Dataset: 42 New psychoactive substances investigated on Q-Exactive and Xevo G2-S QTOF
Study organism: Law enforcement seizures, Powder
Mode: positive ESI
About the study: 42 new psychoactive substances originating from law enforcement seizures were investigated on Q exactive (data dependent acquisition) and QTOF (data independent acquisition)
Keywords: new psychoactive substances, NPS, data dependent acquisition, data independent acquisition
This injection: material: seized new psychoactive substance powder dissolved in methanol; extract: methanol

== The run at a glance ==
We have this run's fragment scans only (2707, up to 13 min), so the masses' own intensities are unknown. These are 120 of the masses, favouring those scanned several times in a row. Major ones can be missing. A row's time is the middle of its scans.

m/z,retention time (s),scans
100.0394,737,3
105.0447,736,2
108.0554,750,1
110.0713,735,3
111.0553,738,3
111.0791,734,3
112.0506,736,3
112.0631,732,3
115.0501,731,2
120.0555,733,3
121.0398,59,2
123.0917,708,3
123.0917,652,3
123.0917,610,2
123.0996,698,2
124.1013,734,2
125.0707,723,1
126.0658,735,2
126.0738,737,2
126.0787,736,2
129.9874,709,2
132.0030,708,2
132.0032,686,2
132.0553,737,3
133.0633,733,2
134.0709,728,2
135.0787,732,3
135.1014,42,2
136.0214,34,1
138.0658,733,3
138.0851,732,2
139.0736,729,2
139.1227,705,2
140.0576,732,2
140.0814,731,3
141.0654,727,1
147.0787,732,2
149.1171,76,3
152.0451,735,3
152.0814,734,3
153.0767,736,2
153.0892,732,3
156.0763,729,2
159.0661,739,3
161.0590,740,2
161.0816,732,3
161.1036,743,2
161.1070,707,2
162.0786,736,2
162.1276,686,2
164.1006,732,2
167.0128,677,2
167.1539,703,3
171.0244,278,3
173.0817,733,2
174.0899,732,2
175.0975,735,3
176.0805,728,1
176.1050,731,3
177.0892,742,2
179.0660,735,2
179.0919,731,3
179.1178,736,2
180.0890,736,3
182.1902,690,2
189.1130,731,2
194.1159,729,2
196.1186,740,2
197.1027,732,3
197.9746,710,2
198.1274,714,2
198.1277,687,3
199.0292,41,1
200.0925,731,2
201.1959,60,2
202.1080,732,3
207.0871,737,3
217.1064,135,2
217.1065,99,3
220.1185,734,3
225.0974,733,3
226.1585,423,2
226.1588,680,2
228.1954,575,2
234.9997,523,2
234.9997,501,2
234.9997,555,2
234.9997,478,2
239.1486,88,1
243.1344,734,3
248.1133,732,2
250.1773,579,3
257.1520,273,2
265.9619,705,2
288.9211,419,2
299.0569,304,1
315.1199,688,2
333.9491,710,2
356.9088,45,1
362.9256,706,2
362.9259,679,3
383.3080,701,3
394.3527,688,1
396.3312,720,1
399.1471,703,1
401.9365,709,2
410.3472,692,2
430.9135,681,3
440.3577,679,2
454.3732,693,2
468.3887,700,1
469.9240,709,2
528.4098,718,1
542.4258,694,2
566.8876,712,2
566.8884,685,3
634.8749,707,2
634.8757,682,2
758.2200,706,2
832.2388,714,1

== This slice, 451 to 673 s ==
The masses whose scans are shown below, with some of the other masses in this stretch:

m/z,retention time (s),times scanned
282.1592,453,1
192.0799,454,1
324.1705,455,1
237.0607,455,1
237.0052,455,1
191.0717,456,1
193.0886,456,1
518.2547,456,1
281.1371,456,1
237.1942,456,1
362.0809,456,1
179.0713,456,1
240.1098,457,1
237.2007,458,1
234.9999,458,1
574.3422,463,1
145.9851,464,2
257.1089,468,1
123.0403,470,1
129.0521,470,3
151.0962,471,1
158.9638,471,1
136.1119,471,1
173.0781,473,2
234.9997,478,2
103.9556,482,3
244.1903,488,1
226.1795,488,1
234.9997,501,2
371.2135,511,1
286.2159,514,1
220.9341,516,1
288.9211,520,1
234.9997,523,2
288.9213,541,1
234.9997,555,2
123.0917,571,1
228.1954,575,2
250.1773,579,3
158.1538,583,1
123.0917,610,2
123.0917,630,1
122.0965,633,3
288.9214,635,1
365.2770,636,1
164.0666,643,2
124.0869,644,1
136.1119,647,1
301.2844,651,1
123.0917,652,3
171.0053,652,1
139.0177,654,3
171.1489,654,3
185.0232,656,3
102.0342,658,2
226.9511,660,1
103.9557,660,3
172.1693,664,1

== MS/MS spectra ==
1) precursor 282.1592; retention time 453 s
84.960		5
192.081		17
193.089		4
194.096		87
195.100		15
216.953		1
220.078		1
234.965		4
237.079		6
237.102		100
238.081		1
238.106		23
C17H20N3O+; most likely C17H19N3O as [M+H]+. No structure assigned. Likely class: Benzazepines.
Possible structures for C17H19N3O [M+H]+ (probability): 14% CN(C)C1Cc2ccccc2N(C(N)=O)c2ccccc21 (in silico); 86% other
Peaks: m/z 192.081 C14H10N+ loss of C3H10N2O; m/z 194.096 C14H12N+ loss of C3H8N2O; m/z 237.102 C15H13N2O+ loss of C2H7N

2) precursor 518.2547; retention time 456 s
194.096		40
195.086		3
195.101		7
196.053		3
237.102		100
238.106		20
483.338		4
Formula candidates: C24H40NO11+ 0.08.

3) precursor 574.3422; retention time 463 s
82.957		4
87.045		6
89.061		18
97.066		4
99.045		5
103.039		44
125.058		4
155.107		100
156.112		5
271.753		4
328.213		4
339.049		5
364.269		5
C25H52NO13+; most likely C25H48O13 as [M+NH4]+. No structure assigned. Likely class: Carboxylic acids and derivatives.
Peaks: m/z 87.045 C4H7O2+; m/z 89.061 C4H9O2+; m/z 99.045 C5H7O2+; m/z 103.039 C4H7O3+; m/z 155.107 C9H15O2+; m/z 364.269 C18H38NO6+

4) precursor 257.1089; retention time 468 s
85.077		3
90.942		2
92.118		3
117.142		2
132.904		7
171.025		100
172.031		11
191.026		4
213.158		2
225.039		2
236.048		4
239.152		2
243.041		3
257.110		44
Formula candidates: C18H13N2+ 0.32.

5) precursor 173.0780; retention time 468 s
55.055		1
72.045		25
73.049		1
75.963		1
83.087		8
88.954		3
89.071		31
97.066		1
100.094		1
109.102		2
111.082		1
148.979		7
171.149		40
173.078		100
The ion is C6H14NaO4+. This ion alone may not settle the call.

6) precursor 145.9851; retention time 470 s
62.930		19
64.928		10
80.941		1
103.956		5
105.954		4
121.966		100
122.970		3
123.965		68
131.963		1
Reads as inorganic or metal-containing ion.

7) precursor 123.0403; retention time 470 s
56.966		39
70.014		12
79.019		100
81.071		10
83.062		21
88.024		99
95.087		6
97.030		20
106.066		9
No annotation.

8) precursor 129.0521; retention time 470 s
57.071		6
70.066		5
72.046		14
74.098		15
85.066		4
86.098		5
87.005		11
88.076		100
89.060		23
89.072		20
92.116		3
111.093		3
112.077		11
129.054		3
Precursor loses C3H6 to 87.005. By mass alone: 89.060 C4H9O2+, 57.071 C4H9+. Commonly read as 89.060 (polyethylene glycol unit), though other structures fit.

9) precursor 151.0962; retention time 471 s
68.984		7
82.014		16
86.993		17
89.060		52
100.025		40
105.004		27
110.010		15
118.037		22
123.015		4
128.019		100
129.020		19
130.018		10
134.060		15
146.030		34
The ion is C6H15O4+. Some main peaks are unassigned, so the spectrum may be mixed.

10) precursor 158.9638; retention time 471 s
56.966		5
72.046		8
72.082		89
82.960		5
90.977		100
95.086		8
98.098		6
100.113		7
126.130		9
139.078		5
Not annotated.

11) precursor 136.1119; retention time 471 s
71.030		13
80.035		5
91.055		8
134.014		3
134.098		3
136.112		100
The ion is C9H14N+.

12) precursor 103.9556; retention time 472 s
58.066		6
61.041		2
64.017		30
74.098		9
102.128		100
Unassigned.

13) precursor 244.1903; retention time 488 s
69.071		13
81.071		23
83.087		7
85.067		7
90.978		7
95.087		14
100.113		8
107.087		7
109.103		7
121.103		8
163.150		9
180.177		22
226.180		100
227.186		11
C13H26NO3+; most likely C13H25NO3 as [M+H]+. No structure assigned. Likely class: Fatty Acyls.
Possible structures for C13H25NO3 [M+H]+ (probability): 21% 13-amino-13-oxotridecanoic acid, NC(=O)CCCCCCCCCCCC(=O)O (in silico); 79% other
Peaks: m/z 69.071 C5H9+; m/z 81.071 C6H9+; m/z 83.087 C6H11+; m/z 85.067 C5H9O+; m/z 95.087 C7H11+; m/z 100.113 C6H14N+; m/z 107.087 C8H11+; m/z 109.103 C8H13+; m/z 121.103 C9H13+; m/z 163.150 C12H19+; m/z 180.177 C12H22N+ loss of CH2O2 + H2O; m/z 226.180 C13H24NO2+ loss of H2O

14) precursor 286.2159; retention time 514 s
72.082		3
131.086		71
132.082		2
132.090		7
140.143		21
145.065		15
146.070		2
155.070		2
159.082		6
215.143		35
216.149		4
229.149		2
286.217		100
C19H28NO+; most likely C19H27NO as [M+H]+. No structure assigned.
Possible structures for C19H27NO [M+H]+ (probability): 48% 5-BPDi, CCCCC(C(=O)c1ccc2c(c1)CCC2)N1CCCC1; 52% other
Peaks: m/z 72.082 C4H10N+; m/z 131.086 C10H11+; m/z 140.143 C9H18N+; m/z 145.065 C10H9O+; m/z 159.082 C11H11O+; m/z 215.143 C15H19O+ loss of C4H9N; m/z 286.217 C19H28NO+ precursor

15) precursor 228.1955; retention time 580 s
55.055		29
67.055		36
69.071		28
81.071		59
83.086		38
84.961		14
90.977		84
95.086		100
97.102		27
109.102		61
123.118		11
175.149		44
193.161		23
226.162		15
The ion is C13H26NO2+.
Peaks: m/z 55.055 C4H7+; m/z 67.055 C5H7+; m/z 69.071 C5H9+; m/z 81.071 C6H9+; m/z 83.086 C6H11+; m/z 95.086 C7H11+; m/z 97.102 C7H13+; m/z 109.102 C8H13+; m/z 123.118 C9H15+; m/z 175.149 C13H19+ loss of 2 H2O + NH3

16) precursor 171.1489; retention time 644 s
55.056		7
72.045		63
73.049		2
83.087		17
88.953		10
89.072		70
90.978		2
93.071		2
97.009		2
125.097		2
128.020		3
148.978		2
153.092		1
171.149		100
C9H19N2O+; most likely C9H18N2O as [M+H]+. No structure assigned.
Possible structures for C9H18N2O [M+H]+ (probability): 27% 3-Cyclohexyl-1,1-dimethylurea, CN(C)C(=O)NC1CCCCC1; 73% other
Peaks: m/z 55.056 C4H7+; m/z 72.045 C3H6NO+ loss of C6H13N; m/z 83.087 C6H11+ loss of C3H8N2O; m/z 89.072 C3H9N2O+ loss of C6H10; m/z 171.149 C9H19N2O+ precursor

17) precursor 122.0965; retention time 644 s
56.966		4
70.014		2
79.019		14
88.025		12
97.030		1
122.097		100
Ion formula probably C8H12N+. This scan alone may not settle the call.

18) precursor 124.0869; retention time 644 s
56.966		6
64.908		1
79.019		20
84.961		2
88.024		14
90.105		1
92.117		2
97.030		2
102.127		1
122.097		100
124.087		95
Ion formula probably C6H10N3+.

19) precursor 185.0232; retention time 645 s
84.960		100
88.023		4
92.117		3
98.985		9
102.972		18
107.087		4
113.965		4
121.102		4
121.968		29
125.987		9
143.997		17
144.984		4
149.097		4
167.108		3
Probably not a sample metabolite as such: calcium adduct ion, CaC6H8N3Na+.

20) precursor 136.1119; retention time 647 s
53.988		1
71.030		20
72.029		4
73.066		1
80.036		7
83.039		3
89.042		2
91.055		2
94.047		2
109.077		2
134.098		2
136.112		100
The ion is C9H14N+.

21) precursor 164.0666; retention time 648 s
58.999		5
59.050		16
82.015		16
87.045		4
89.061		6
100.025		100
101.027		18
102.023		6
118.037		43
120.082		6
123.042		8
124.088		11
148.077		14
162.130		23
Probably not a sample metabolite as such: magnesium adduct ion, MgC6H10N3O+. This scan alone may not settle the call.

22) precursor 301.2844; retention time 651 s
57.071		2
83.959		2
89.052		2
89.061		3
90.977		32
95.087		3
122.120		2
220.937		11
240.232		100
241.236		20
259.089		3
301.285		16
Tentatively lauramidopropyl dimethylamine oxide, CCCCCCCCCCCC(=O)NCCC[N+](C)(C)[O-] or a related isomer (C17H36N2O2, [M+H]+). This scan alone may not settle the call.
Peaks: m/z 240.232 C15H30NO+ loss of C2H7NO; m/z 301.285 C17H37N2O2+ precursor

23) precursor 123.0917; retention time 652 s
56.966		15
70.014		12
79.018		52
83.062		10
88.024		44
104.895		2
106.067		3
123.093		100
Ion formula probably C7H11N2+. This spectrum alone may not be enough to confirm it.

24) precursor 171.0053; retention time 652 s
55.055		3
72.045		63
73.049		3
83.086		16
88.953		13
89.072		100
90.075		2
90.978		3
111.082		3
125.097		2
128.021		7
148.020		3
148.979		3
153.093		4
Unassigned.

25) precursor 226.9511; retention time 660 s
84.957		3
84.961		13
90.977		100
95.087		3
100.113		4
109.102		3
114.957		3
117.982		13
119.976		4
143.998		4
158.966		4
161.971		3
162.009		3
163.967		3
Reads as salt cluster ion.

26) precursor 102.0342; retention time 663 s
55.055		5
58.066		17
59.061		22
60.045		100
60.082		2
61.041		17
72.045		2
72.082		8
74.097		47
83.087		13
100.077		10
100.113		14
Unassigned.

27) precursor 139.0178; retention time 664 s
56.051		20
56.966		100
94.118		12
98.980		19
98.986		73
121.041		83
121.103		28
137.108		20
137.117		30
Probably not a sample metabolite as such: calcium adduct ion, CaC4H7N2O+. This scan alone may not settle the call.

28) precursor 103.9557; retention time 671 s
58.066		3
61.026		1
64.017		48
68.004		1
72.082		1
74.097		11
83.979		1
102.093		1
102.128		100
No confident match or formula.

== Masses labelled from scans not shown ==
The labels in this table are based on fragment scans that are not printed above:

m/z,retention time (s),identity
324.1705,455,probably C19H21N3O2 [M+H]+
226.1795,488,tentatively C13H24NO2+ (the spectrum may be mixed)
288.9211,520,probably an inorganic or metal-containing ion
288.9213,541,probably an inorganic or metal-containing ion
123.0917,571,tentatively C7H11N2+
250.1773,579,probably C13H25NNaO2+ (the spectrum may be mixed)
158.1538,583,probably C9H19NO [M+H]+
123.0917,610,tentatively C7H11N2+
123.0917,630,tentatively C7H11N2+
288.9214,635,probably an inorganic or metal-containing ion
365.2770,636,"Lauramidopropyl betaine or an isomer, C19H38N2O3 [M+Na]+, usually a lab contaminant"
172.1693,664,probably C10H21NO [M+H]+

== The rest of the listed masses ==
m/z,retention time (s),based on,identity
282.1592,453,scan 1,probably C17H19N3O [M+H]+
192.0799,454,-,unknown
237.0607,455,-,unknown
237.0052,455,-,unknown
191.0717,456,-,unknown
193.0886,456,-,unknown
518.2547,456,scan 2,unknown
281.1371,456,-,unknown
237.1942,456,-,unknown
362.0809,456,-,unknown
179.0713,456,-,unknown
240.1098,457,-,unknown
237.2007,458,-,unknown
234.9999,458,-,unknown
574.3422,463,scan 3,probably C25H48O13 [M+NH4]+
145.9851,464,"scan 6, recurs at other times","probably an inorganic or metal-containing ion (perhaps background, or a peak's tail)"
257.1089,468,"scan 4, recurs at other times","unknown (perhaps background, or a peak's tail)"
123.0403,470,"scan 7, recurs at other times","unknown (perhaps background, or a peak's tail)"
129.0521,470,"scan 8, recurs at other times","unknown (perhaps background, or a peak's tail)"
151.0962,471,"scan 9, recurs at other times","probably C6H15O4+ (the spectrum may be mixed) (perhaps background, or a peak's tail)"
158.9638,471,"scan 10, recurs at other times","unknown (perhaps background, or a peak's tail)"
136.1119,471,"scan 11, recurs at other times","probably C9H14N+ (perhaps background, or a peak's tail)"
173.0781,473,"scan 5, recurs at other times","probably C6H14NaO4+ (perhaps background, or a peak's tail)"
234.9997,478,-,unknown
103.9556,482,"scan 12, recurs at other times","unknown (perhaps background, or a peak's tail)"
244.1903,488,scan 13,probably C13H25NO3 [M+H]+
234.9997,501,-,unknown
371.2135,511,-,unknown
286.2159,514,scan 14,probably C19H27NO [M+H]+
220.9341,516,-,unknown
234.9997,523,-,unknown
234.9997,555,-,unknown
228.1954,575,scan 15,C13H26NO2+
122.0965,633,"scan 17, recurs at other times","tentatively C8H12N+ (perhaps background, or a peak's tail)"
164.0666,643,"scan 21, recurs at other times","probably a magnesium adduct ion (perhaps background, or a peak's tail)"
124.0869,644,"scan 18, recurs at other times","tentatively C6H10N3+ (perhaps background, or a peak's tail)"
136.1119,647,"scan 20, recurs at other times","probably C9H14N+ (perhaps background, or a peak's tail)"
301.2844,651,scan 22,"tentatively lauramidopropyl dimethylamine oxide or an isomer, C17H36N2O2 [M+H]+, usually a lab contaminant"
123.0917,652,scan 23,tentatively C7H11N2+
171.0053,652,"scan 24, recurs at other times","unknown (perhaps background, or a peak's tail)"
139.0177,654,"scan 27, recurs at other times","probably a calcium adduct ion (perhaps background, or a peak's tail)"
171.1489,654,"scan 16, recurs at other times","probably C9H18N2O [M+H]+ (perhaps background, or a peak's tail)"
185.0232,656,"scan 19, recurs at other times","probably a calcium adduct ion (perhaps background, or a peak's tail)"
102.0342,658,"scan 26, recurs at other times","unknown (perhaps background, or a peak's tail)"
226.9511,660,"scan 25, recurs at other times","probably a salt cluster ion (perhaps background, or a peak's tail)"
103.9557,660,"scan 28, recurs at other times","unknown (perhaps background, or a peak's tail)"